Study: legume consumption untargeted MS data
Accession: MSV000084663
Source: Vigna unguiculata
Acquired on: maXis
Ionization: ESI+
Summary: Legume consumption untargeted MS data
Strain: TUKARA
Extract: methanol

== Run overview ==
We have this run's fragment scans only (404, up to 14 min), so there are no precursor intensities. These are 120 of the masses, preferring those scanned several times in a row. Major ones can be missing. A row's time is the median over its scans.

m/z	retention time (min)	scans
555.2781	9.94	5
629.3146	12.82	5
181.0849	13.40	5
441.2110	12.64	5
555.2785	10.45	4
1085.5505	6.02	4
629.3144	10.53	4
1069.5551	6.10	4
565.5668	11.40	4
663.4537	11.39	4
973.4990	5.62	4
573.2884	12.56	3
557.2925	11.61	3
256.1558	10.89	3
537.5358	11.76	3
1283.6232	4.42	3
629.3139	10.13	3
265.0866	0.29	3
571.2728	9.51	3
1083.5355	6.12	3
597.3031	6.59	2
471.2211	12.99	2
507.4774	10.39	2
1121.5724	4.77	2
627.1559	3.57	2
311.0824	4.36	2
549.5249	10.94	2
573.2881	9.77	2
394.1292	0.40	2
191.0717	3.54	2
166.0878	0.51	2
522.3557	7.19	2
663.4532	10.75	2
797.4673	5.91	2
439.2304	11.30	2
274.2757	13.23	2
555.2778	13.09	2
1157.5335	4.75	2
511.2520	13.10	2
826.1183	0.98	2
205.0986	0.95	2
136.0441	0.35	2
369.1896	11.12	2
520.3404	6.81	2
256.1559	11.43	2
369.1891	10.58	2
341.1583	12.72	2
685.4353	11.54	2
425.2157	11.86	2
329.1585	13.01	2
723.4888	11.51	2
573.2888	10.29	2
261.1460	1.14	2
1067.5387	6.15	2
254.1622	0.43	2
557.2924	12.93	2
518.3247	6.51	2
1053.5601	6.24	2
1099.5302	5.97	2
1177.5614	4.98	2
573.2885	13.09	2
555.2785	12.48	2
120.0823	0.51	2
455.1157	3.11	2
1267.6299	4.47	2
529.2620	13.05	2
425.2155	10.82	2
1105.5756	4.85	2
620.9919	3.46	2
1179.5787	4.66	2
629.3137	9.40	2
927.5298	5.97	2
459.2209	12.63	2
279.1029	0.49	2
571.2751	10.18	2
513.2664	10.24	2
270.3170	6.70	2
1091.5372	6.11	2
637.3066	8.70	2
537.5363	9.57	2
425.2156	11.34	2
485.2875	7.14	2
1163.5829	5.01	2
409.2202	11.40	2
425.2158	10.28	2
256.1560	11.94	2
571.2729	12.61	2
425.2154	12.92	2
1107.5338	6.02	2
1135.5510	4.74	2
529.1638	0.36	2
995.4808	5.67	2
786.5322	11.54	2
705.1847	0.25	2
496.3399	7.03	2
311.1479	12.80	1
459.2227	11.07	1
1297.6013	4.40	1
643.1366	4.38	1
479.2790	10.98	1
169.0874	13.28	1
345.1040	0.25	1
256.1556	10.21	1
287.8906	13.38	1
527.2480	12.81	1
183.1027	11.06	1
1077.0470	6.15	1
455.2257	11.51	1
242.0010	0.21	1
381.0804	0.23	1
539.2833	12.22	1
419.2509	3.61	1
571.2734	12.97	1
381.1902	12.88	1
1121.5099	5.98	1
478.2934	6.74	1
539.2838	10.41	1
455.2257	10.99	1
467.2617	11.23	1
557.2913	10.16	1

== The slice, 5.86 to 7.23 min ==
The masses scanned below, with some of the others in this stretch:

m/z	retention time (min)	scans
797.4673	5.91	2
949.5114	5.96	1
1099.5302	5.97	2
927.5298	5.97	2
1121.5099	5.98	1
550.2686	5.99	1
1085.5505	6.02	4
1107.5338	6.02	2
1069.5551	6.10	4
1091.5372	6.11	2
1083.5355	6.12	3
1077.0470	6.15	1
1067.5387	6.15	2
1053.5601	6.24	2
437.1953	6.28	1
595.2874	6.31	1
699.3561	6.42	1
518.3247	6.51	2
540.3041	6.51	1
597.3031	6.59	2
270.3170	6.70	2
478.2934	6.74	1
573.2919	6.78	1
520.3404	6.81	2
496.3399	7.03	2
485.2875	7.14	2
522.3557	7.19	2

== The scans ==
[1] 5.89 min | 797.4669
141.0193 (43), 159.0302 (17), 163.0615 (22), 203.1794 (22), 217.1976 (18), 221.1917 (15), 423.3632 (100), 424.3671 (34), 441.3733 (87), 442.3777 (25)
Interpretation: Tentatively Soyasaponin III, CC1(C)CC(O)C2(C)CCC3(C)C(=CCC4C5(C)CCC(OC6OC(C(=O)O)C(O)C(O)C6OC6OC(CO)C(O)C(O)C6O)C(C)(CO)C5CCC43C)C2C1 or a related isomer (C42H68O14, [M+H]+). Likely class: Prenol lipids.
Peaks:
  m/z 441.3733 C30H49O2+
  m/z 423.3632 C30H47O+
  m/z 221.1917 C15H25O+
  m/z 217.1976 C16H25+
  m/z 203.1794 C15H23+
  m/z 163.0615 C6H11O5+
  m/z 159.0302 C6H7O5+
  m/z 141.0193 C6H5O4+

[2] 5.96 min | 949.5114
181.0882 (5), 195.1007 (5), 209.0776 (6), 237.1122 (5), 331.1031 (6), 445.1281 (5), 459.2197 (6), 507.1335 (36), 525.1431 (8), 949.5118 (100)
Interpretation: Tentatively CC1OC(OC2C(OC3C(OC4CCC5(C)C(CCC6(C)C5CC=C5C7CC(C)(C)CC(O)C7(C)CCC56C)C4(C)C)OC(C(=O)O)C(O)C3O)OC(CO)C(O)C2O)C(O)C(O)C1O or a related isomer (C48H78O17, [M+Na]+).
Peaks:
  m/z 525.1431 C18H30NaO16+
  m/z 181.0882 C10H13O3+

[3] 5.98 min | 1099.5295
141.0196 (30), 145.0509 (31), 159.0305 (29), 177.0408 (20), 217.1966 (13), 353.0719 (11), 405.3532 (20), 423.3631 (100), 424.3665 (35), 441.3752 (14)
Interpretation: Likely formula C54H82O23 ([M+H]+, ion C54H83O23+).
Structure candidates for C54H82O23 [M+H]+, most likely first:
  AzII, CC1=C(O)C(=O)CC(OC2CC(C)(C)CC3C4=CCC5C6(C)CCC(OC7OC(C(=O)O)C(O)C(O)C7OC7OC(C(=O)O)C(O)C(O)C7OC7OC(CO)C(O)C(O)C7O)C(C)(CO)C6CCC5(C)C4(C)CCC23C)O1, p=0.47
  none of these, p=0.53
Peaks:
  m/z 441.3752 C30H49O2+
  m/z 423.3631 C30H47O+
  m/z 405.3532 C30H45+
  m/z 217.1966 C16H25+
  m/z 177.0408 C6H9O6+
  m/z 159.0305 C6H7O5+
  m/z 145.0509 C6H9O4+
  m/z 141.0196 C6H5O4+

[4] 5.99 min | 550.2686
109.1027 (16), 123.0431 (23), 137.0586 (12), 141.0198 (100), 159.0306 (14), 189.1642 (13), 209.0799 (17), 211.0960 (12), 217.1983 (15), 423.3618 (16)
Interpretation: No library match. No formula scored well.

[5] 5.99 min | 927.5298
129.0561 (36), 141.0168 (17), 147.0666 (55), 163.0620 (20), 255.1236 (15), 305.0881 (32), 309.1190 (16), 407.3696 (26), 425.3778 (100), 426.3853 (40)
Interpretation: Elutes with scan 2, and together they fit one molecule, C48H78O17, as [M+Na]+ there and [M+H]+ here. The ion is then C48H79O17+.
Peaks:
  m/z 425.3778 C30H49O+
  m/z 407.3696 C30H47+
  m/z 305.0881 C12H17O9+
  m/z 163.0620 C6H11O5+
  m/z 147.0666 C6H11O4+
  m/z 129.0561 C6H9O3+

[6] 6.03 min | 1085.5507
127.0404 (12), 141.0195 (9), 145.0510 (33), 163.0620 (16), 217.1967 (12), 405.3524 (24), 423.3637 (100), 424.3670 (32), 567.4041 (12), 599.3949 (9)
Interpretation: Likely CC1=C(O)C(=O)CC(OC2CC(C)(C)CC3C4=CCC5C6(C)CCC(OC7OC(C(=O)O)C(O)C(O)C7OC7OC(CO)C(O)C(O)C7OC7OC(CO)C(O)C(O)C7O)C(C)(CO)C6CCC5(C)C4(C)CCC23C)O1 or a close isomer (C54H84O22, [M+H]+).
Peaks:
  m/z 599.3949 C36H55O7+
  m/z 423.3637 C30H47O+
  m/z 405.3524 C30H45+
  m/z 217.1967 C16H25+
  m/z 163.0620 C6H11O5+
  m/z 145.0510 C6H9O4+
  m/z 141.0195 C6H5O4+
  m/z 127.0404 C6H7O3+

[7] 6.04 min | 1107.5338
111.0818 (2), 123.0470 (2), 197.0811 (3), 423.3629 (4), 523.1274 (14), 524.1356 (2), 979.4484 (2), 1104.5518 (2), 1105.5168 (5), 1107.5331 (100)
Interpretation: Appears at about the same time as scan 6, and the two masses fit one molecule, C54H84O22, as [M+H]+ there and [M+Na]+ here. So this ion is probably C54H84NaO22+.

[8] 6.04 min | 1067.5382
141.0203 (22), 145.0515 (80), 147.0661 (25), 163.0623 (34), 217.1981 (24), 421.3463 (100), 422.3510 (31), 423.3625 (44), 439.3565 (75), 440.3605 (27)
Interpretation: Best ion formula, uncertain: C54H83O21+.
Peaks:
  m/z 423.3625 C30H47O+
  m/z 421.3463 C30H45O+
  m/z 217.1981 C16H25+
  m/z 163.0623 C6H11O5+
  m/z 147.0661 C6H11O4+
  m/z 145.0515 C6H9O4+
  m/z 141.0203 C6H5O4+

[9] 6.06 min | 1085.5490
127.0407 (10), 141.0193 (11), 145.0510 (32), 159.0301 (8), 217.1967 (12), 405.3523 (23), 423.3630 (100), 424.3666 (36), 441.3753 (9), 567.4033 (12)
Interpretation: Likely CC1=C(O)C(=O)CC(OC2CC(C)(C)CC3C4=CCC5C6(C)CCC(OC7OC(C(=O)O)C(O)C(O)C7OC7OC(CO)C(O)C(O)C7OC7OC(CO)C(O)C(O)C7O)C(C)(CO)C6CCC5(C)C4(C)CCC23C)O1 or a close isomer (C54H84O22, [M+H]+).
Peaks:
  m/z 441.3753 C30H49O2+
  m/z 423.3630 C30H47O+
  m/z 405.3523 C30H45+
  m/z 217.1967 C16H25+
  m/z 159.0301 C6H7O5+
  m/z 145.0510 C6H9O4+
  m/z 141.0193 C6H5O4+
  m/z 127.0407 C6H7O3+

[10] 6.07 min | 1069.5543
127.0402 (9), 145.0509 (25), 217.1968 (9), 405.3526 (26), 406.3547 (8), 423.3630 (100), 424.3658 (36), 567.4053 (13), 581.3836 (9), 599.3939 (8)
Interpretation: Likely Soyasaponin bg, CC1=C(O)C(=O)CC(OC2CC(C)(C)CC3C4=CCC5C6(C)CCC(OC7OC(C(=O)O)C(O)C(O)C7OC7OC(CO)C(O)C(O)C7OC7OC(C)C(O)C(O)C7O)C(C)(CO)C6CCC5(C)C4(C)CCC23C)O1 or a close isomer (C54H84O21, [M+H]+).
Peaks:
  m/z 599.3939 C36H55O7+
  m/z 423.3630 C30H47O+
  m/z 405.3526 C30H45+
  m/z 217.1968 C16H25+
  m/z 145.0509 C6H9O4+
  m/z 127.0402 C6H7O3+

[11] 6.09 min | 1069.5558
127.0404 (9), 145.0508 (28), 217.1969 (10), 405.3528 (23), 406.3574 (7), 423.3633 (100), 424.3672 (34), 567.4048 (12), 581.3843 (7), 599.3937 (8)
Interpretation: Likely Soyasaponin bg, CC1=C(O)C(=O)CC(OC2CC(C)(C)CC3C4=CCC5C6(C)CCC(OC7OC(C(=O)O)C(O)C(O)C7OC7OC(CO)C(O)C(O)C7OC7OC(C)C(O)C(O)C7O)C(C)(CO)C6CCC5(C)C4(C)CCC23C)O1 or a close isomer (C54H84O21, [M+H]+).
Peaks:
  m/z 423.3633 C30H47O+
  m/z 405.3528 C30H45+
  m/z 217.1969 C16H25+
  m/z 145.0508 C6H9O4+
  m/z 127.0404 C6H7O3+

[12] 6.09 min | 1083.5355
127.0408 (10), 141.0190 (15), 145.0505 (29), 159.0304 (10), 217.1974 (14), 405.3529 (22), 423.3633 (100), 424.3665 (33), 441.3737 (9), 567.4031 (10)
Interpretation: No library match. No formula scored well.

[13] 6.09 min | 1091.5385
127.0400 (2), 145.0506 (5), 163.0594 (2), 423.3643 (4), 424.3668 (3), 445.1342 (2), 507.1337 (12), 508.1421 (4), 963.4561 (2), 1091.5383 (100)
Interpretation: Elutes with scan 10, and together they fit one molecule, C54H84O21, as [M+H]+ there and [M+Na]+ here. Likely Soyasaponin bg, CC1=C(O)C(=O)CC(OC2CC(C)(C)CC3C4=CCC5C6(C)CCC(OC7OC(C(=O)O)C(O)C(O)C7OC7OC(CO)C(O)C(O)C7OC7OC(C)C(O)C(O)C7O)C(C)(CO)C6CCC5(C)C4(C)CCC23C)O1 or a close isomer (C54H84O21, [M+Na]+).
Structure candidates for C54H84O21 [M+Na]+, most likely first:
  Soyasaponin bg, CC1=C(O)C(=O)CC(OC2CC(C)(C)CC3C4=CCC5C6(C)CCC(OC7OC(C(=O)O)C(O)C(O)C7OC7OC(CO)C(O)C(O)C7OC7OC(C)C(O)C(O)C7O)C(C)(CO)C6CCC5(C)C4(C)CCC23C)O1, p=0.47
  none of these, p=0.53
Peaks:
  m/z 963.4561 C47H72NaO19+
  m/z 127.0400 C6H7O3+

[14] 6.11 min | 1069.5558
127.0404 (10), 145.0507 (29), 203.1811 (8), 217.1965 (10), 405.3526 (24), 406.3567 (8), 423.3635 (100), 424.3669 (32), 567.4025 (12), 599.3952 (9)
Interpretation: Likely Soyasaponin bg, CC1=C(O)C(=O)CC(OC2CC(C)(C)CC3C4=CCC5C6(C)CCC(OC7OC(C(=O)O)C(O)C(O)C7OC7OC(CO)C(O)C(O)C7OC7OC(C)C(O)C(O)C7O)C(C)(CO)C6CCC5(C)C4(C)CCC23C)O1 or a close isomer (C54H84O21, [M+H]+).
Peaks:
  m/z 599.3952 C36H55O7+
  m/z 423.3635 C30H47O+
  m/z 405.3526 C30H45+
  m/z 217.1965 C16H25+
  m/z 203.1811 C15H23+
  m/z 145.0507 C6H9O4+
  m/z 127.0404 C6H7O3+

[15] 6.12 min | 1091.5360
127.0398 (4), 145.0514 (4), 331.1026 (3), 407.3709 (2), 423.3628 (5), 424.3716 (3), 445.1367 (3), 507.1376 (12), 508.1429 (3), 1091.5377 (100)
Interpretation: Comes out with scan 10, and together they fit one molecule, C54H84O21, as [M+H]+ there and [M+Na]+ here. Going by this scan only: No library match. No formula scored well.

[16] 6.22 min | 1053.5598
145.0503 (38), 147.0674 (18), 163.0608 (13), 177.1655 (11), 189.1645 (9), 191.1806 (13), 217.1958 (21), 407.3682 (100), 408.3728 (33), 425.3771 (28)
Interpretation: Tentatively CC1OC(OC2C(OC3C(OC4CCC5(C)C(CCC6(C)C5CC=C5C7CC(C)(C)CC(O)C7(C)CCC56C)C4(C)C)OC(C(=O)O)C(O)C3O)OC(CO)C(O)C2OC2OC(CO)C(O)C(O)C2O)C(O)C(O)C1O or a related isomer (C54H88O22, [M+H-2H2O]+).
Structure candidates for C54H88O22 [M+H-2H2O]+, most likely first:
  CC1OC(OC2C(OC3C(OC4CCC5(C)C(CCC6(C)C5CC=C5C7CC(C)(C)CC(O)C7(C)CCC56C)C4(C)C)OC(C(=O)O)C(O)C3O)OC(CO)C(O)C2OC2OC(CO)C(O)C(O)C2O)C(O)C(O)C1O, p=0.08
  CC1OC(OC2C(OC3C(OC4CCC5(C)C(CCC6(C)C5CC=C5C7CC(C)(C)CC(OC8OC(CO)C(O)C(O)C8O)C7(C)CCC56C)C4(C)C)OC(C(=O)O)C(O)C3O)OC(CO)C(O)C2O)C(O)C(O)C1O, p=0.05
  none of these, p=0.87
Peaks:
  m/z 407.3682 C30H47+
  m/z 217.1958 C16H25+
  m/z 191.1806 C14H23+
  m/z 189.1645 C14H21+
  m/z 177.1655 C13H21+
  m/z 163.0608 C6H11O5+
  m/z 147.0674 C6H11O4+
  m/z 145.0503 C6H9O4+

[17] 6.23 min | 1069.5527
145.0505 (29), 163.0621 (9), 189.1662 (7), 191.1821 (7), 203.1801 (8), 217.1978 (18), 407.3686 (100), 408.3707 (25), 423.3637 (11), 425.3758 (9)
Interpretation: Best ion formula, uncertain: C54H85O21+.
Peaks:
  m/z 423.3637 C30H47O+
  m/z 407.3686 C30H47+
  m/z 217.1978 C16H25+
  m/z 203.1801 C15H23+
  m/z 191.1821 C14H23+
  m/z 189.1662 C14H21+
  m/z 163.0621 C6H11O5+
  m/z 145.0505 C6H9O4+

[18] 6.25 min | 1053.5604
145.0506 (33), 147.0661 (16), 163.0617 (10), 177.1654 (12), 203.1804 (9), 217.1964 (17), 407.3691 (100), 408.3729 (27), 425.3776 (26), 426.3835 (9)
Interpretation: Tentatively CC1OC(OC2C(OC3C(OC4CCC5(C)C(CCC6(C)C5CC=C5C7CC(C)(C)CC(O)C7(C)CCC56C)C4(C)C)OC(C(=O)O)C(O)C3O)OC(CO)C(O)C2OC2OC(CO)C(O)C(O)C2O)C(O)C(O)C1O or a related isomer (C54H88O22, [M+H-2H2O]+).
Structure candidates for C54H88O22 [M+H-2H2O]+, most likely first:
  CC1OC(OC2C(OC3C(OC4CCC5(C)C(CCC6(C)C5CC=C5C7CC(C)(C)CC(O)C7(C)CCC56C)C4(C)C)OC(C(=O)O)C(O)C3O)OC(CO)C(O)C2OC2OC(CO)C(O)C(O)C2O)C(O)C(O)C1O, p=0.08
  CC1OC(OC2C(OC3C(OC4CCC5(C)C(CCC6(C)C5CC=C5C7CC(C)(C)CC(OC8OC(CO)C(O)C(O)C8O)C7(C)CCC56C)C4(C)C)OC(C(=O)O)C(O)C3O)OC(CO)C(O)C2O)C(O)C(O)C1O, p=0.05
  none of these, p=0.87
Peaks:
  m/z 425.3776 C30H49O+
  m/z 407.3691 C30H47+
  m/z 217.1964 C16H25+
  m/z 203.1804 C15H23+
  m/z 177.1654 C13H21+
  m/z 163.0617 C6H11O5+
  m/z 147.0661 C6H11O4+
  m/z 145.0506 C6H9O4+

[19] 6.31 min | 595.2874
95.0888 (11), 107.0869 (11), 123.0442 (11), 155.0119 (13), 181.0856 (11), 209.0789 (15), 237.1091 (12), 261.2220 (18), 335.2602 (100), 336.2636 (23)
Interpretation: A weak lead: LPI 18:3, C27H47O12P, [M+H]+.
Peaks:
  m/z 335.2602 C21H35O3+
  m/z 261.2220 C18H29O+
  m/z 155.0119 C3H8O5P+
  m/z 107.0869 C8H11+

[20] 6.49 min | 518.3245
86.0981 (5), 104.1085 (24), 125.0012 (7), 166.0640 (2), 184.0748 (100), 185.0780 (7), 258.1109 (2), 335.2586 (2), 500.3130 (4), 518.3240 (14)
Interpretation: Fragments are those of a lysophosphatidylcholine. Mass fits LPC 18:3, C26H48NO7P, as [M+H]+.
Peaks:
  m/z 518.3240 C26H49NO7P+ (precursor)
  m/z 184.0748 C5H15NO4P+
  m/z 125.0012 C2H6O4P+
  m/z 104.1085 C5H14NO+
  m/z 86.0981 C5H12N+

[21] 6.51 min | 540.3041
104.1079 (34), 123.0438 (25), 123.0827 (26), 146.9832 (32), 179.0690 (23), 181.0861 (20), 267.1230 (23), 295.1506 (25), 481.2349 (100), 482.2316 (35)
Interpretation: Elutes with scan 20, and together they fit one molecule, C26H48NO7P, as [M+H]+ there and [M+Na]+ here. Likely the lipid LPC 18:3 (C26H48NO7P, [M+Na]+). This ion alone may not settle the call.
Peaks:
  m/z 482.2316 C22H38NNaO7P+ (loss of C4H10)
  m/z 481.2349 C23H39NaO7P+ (loss of C3H9N)
  m/z 146.9832 C2H5NaO4P+
  m/z 104.1079 C5H14NO+

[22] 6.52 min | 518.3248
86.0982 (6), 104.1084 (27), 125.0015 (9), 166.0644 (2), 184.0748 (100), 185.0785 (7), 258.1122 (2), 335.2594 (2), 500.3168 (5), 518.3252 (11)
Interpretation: Fragments are those of a lysophosphatidylcholine. Mass fits LPC 18:3, C26H48NO7P, as [M+H]+.
Peaks:
  m/z 518.3252 C26H49NO7P+ (precursor)
  m/z 500.3168 C26H47NO6P+ (loss of H2O)
  m/z 184.0748 C5H15NO4P+
  m/z 125.0015 C2H6O4P+
  m/z 104.1084 C5H14NO+
  m/z 86.0982 C5H12N+

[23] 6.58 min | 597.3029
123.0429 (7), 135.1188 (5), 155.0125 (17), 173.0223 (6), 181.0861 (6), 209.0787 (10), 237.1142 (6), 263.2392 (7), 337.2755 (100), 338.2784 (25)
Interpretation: A weak lead: LPI 18:2, C27H49O12P, [M+H]+.
Peaks:
  m/z 337.2755 C21H37O3+
  m/z 263.2392 C18H31O+
  m/z 181.0861 C10H13O3+
  m/z 173.0223 C3H10O6P+
  m/z 155.0125 C3H8O5P+
  m/z 135.1188 C10H15+

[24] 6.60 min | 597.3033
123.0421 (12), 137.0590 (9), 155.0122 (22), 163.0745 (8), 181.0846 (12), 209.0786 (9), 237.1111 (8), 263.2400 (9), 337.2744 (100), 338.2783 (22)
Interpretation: A weak lead: LPI 18:2, C27H49O12P, [M+H]+.
Peaks:
  m/z 337.2744 C21H37O3+
  m/z 263.2400 C18H31O+
  m/z 155.0122 C3H8O5P+

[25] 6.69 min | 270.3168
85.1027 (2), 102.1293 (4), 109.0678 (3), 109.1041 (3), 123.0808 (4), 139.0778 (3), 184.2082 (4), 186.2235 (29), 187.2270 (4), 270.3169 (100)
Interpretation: The ion is C18H40N+.
Peaks:
  m/z 270.3169 C18H40N+ (precursor)
  m/z 186.2235 C12H28N+ (loss of C6H12)
  m/z 184.2082 C12H26N+ (loss of C6H14)
  m/z 102.1293 C6H16N+
  m/z 85.1027 C6H13+

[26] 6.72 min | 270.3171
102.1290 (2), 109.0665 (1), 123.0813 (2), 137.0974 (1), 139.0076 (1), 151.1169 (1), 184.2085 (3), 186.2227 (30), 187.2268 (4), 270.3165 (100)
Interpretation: The ion is C18H40N+. This scan alone may not settle the call.
Peaks:
  m/z 270.3165 C18H40N+ (precursor)
  m/z 186.2227 C12H28N+ (loss of C6H12)
  m/z 184.2085 C12H26N+ (loss of C6H14)
  m/z 102.1290 C6H16N+

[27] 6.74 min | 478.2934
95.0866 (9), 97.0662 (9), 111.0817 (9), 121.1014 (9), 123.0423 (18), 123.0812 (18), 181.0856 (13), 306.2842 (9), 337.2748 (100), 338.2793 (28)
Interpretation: lysophosphatidylethanolamine; LPE 18:2; C23H44NO7P; [M+H]+.
Peaks:
  m/z 337.2748 C21H37O3+
  m/z 306.2842 C20H36NO+
  m/z 121.1014 C9H13+
  m/z 111.0817 C7H11O+
  m/z 97.0662 C6H9O+
  m/z 95.0866 C7H11+

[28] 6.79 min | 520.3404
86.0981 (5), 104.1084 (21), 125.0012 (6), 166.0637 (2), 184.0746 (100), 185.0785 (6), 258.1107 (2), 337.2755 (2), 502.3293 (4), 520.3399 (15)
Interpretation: Level 3: LPC 18:2 | C26H50NO7P | [M+H]+.
Peaks:
  m/z 520.3399 C26H51NO7P+ (precursor)
  m/z 502.3293 C26H49NO6P+ (loss of H2O)
  m/z 184.0746 C5H15NO4P+
  m/z 125.0012 C2H6O4P+
  m/z 104.1084 C5H14NO+
  m/z 86.0981 C5H12N+

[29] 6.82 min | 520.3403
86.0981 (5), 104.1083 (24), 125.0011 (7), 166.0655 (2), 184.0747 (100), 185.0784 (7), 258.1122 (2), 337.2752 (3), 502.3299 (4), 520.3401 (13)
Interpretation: Lipid: LPC 18:2 (C26H50NO7P, [M+H]+). The chain is known only by its carbons and double bonds.
Peaks:
  m/z 520.3401 C26H51NO7P+ (precursor)
  m/z 502.3299 C26H49NO6P+ (loss of H2O)
  m/z 184.0747 C5H15NO4P+
  m/z 125.0011 C2H6O4P+
  m/z 104.1083 C5H14NO+
  m/z 86.0981 C5H12N+

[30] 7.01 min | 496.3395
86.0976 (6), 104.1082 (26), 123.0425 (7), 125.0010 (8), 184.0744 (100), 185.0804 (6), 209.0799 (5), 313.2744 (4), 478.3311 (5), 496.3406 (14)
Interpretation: Lipid: LPC 16:0 (C24H50NO7P, [M+H]+). Branching and the place of the chain on the backbone are not determined.
Peaks:
  m/z 496.3406 C24H51NO7P+ (precursor)
  m/z 478.3311 C24H49NO6P+ (loss of H2O)
  m/z 313.2744 C19H37O3+
  m/z 184.0744 C5H15NO4P+
  m/z 125.0010 C2H6O4P+
  m/z 104.1082 C5H14NO+
  m/z 86.0976 C5H12N+

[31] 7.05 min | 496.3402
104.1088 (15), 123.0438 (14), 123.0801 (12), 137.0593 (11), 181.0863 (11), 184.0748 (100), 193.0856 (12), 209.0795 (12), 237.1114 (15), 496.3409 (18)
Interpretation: Lipid: LPC 16:0 (C24H50NO7P, [M+H]+). Branching and the place of the chain on the backbone are not determined.
Peaks:
  m/z 496.3409 C24H51NO7P+ (precursor)
  m/z 184.0748 C5H15NO4P+
  m/z 181.0863 C10H13O3+
  m/z 104.1088 C5H14NO+

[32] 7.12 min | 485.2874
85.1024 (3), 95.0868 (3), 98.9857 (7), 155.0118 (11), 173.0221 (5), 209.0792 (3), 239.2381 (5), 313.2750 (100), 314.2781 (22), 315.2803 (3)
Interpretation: [M+H]+ of LPG 16:0, C22H45O9P; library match, given at the level the spectrum supports. The spectrum gives chain length, not branching or attachment site.
Peaks:
  m/z 313.2750 C19H37O3+
  m/z 239.2381 C16H31O+
  m/z 173.0221 C3H10O6P+
  m/z 155.0118 C3H8O5P+

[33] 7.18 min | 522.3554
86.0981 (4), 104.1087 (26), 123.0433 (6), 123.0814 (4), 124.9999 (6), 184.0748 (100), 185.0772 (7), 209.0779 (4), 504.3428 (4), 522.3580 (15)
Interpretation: Lipid: LPC 18:1 (C26H52NO7P, [M+H]+).
Peaks:
  m/z 522.3580 C26H53NO7P+ (precursor)
  m/z 184.0748 C5H15NO4P+
  m/z 124.9999 C2H6O4P+
  m/z 104.1087 C5H14NO+
  m/z 86.0981 C5H12N+

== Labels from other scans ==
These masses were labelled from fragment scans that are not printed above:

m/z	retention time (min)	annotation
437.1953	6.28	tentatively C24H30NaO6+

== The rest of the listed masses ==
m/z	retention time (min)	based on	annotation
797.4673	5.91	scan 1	tentatively Soyasaponin III or an isomer, C42H68O14 [M+H]+
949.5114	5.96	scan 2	tentatively CC1OC(OC2C(OC3C(OC4CCC5(C)C(CCC6(C)C5CC=C5C7CC(C)(C)CC(O)C7(C)CCC56C)C4(C)C)OC(C(=O)O)C(O)C3O)OC(CO)C(O)C2O)C(O)C(O)C1O or an isomer, C48H78O17 [M+Na]+
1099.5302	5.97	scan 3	probably C54H82O23 [M+H]+
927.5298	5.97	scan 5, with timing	probably [M+H]+ of the molecule that gives 949.5114 (C48H78O17)
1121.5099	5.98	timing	probably [M+Na]+ of the molecule that gives 1099.5302 (C54H82O23)
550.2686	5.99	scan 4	no label
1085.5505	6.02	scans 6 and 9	likely CC1=C(O)C(=O)CC(OC2CC(C)(C)CC3C4=CCC5C6(C)CCC(OC7OC(C(=O)O)C(O)C(O)C7OC7OC(CO)C(O)C(O)C7OC7OC(CO)C(O)C(O)C7O)C(C)(CO)C6CCC5(C)C4(C)CCC23C)O1 or an isomer, C54H84O22 [M+H]+
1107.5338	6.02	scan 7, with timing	probably [M+Na]+ of the molecule that gives 1085.5505 (C54H84O22)
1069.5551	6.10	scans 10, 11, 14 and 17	likely Soyasaponin bg or an isomer, C54H84O21 [M+H]+
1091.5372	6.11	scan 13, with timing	probably [M+Na]+ of the molecule that gives 1069.5551 (likely Soyasaponin bg or an isomer)
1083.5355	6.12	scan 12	no label
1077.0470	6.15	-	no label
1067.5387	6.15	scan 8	tentatively C54H83O21+
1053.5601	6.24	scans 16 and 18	tentatively CC1OC(OC2C(OC3C(OC4CCC5(C)C(CCC6(C)C5CC=C5C7CC(C)(C)CC(O)C7(C)CCC56C)C4(C)C)OC(C(=O)O)C(O)C3O)OC(CO)C(O)C2OC2OC(CO)C(O)C(O)C2O)C(O)C(O)C1O or an isomer, C54H88O22 [M+H-2H2O]+
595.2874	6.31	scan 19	tentatively LPI 18:3, C27H47O12P [M+H]+
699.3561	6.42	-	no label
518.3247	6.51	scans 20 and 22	LPC 18:3, C26H48NO7P [M+H]+
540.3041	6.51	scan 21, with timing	probably [M+Na]+ of the molecule that gives 518.3247 (LPC 18:3)
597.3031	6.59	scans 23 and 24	tentatively LPI 18:2, C27H49O12P [M+H]+
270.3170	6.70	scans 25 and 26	C18H40N+
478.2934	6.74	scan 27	LPE 18:2, C23H44NO7P [M+H]+
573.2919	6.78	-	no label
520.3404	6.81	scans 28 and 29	LPC 18:2, C26H50NO7P [M+H]+
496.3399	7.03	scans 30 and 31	LPC 16:0, C24H50NO7P [M+H]+
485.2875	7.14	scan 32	putatively LPG 16:0, C22H45O9P [M+H]+
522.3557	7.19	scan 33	LPC 18:1, C26H52NO7P [M+H]+

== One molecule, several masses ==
- At 5.96 min, 2 masses probably come from one molecule, tentatively CC1OC(OC2C(OC3C(OC4CCC5(C)C(CCC6(C)C5CC=C5C7CC(C)(C)CC(O)C7(C)CCC56C)C4(C)C)OC(C(=O)O)C(O)C3O)OC(CO)C(O)C2O)C(O)C(O)C1O or an isomer (C48H78O17): 949.5114 [M+Na]+ and 927.5298 [M+H]+.
- At 5.97 min, 2 masses probably come from one molecule, C54H82O23: 1099.5302 [M+H]+ and 1121.5099 [M+Na]+.
- At 6.02 min, 2 masses probably come from one molecule, likely CC1=C(O)C(=O)CC(OC2CC(C)(C)CC3C4=CCC5C6(C)CCC(OC7OC(C(=O)O)C(O)C(O)C7OC7OC(CO)C(O)C(O)C7OC7OC(CO)C(O)C(O)C7O)C(C)(CO)C6CCC5(C)C4(C)CCC23C)O1 or an isomer (C54H84O22): 1085.5505 [M+H]+ and 1107.5338 [M+Na]+.
- At 6.10 min, 2 masses probably come from one molecule, likely Soyasaponin bg or an isomer (C54H84O21): 1069.5551 [M+H]+ and 1091.5372 [M+Na]+.
- At 6.51 min, 2 masses probably come from one molecule, LPC 18:3 (C26H48NO7P): 518.3247 [M+H]+ and 540.3041 [M+Na]+.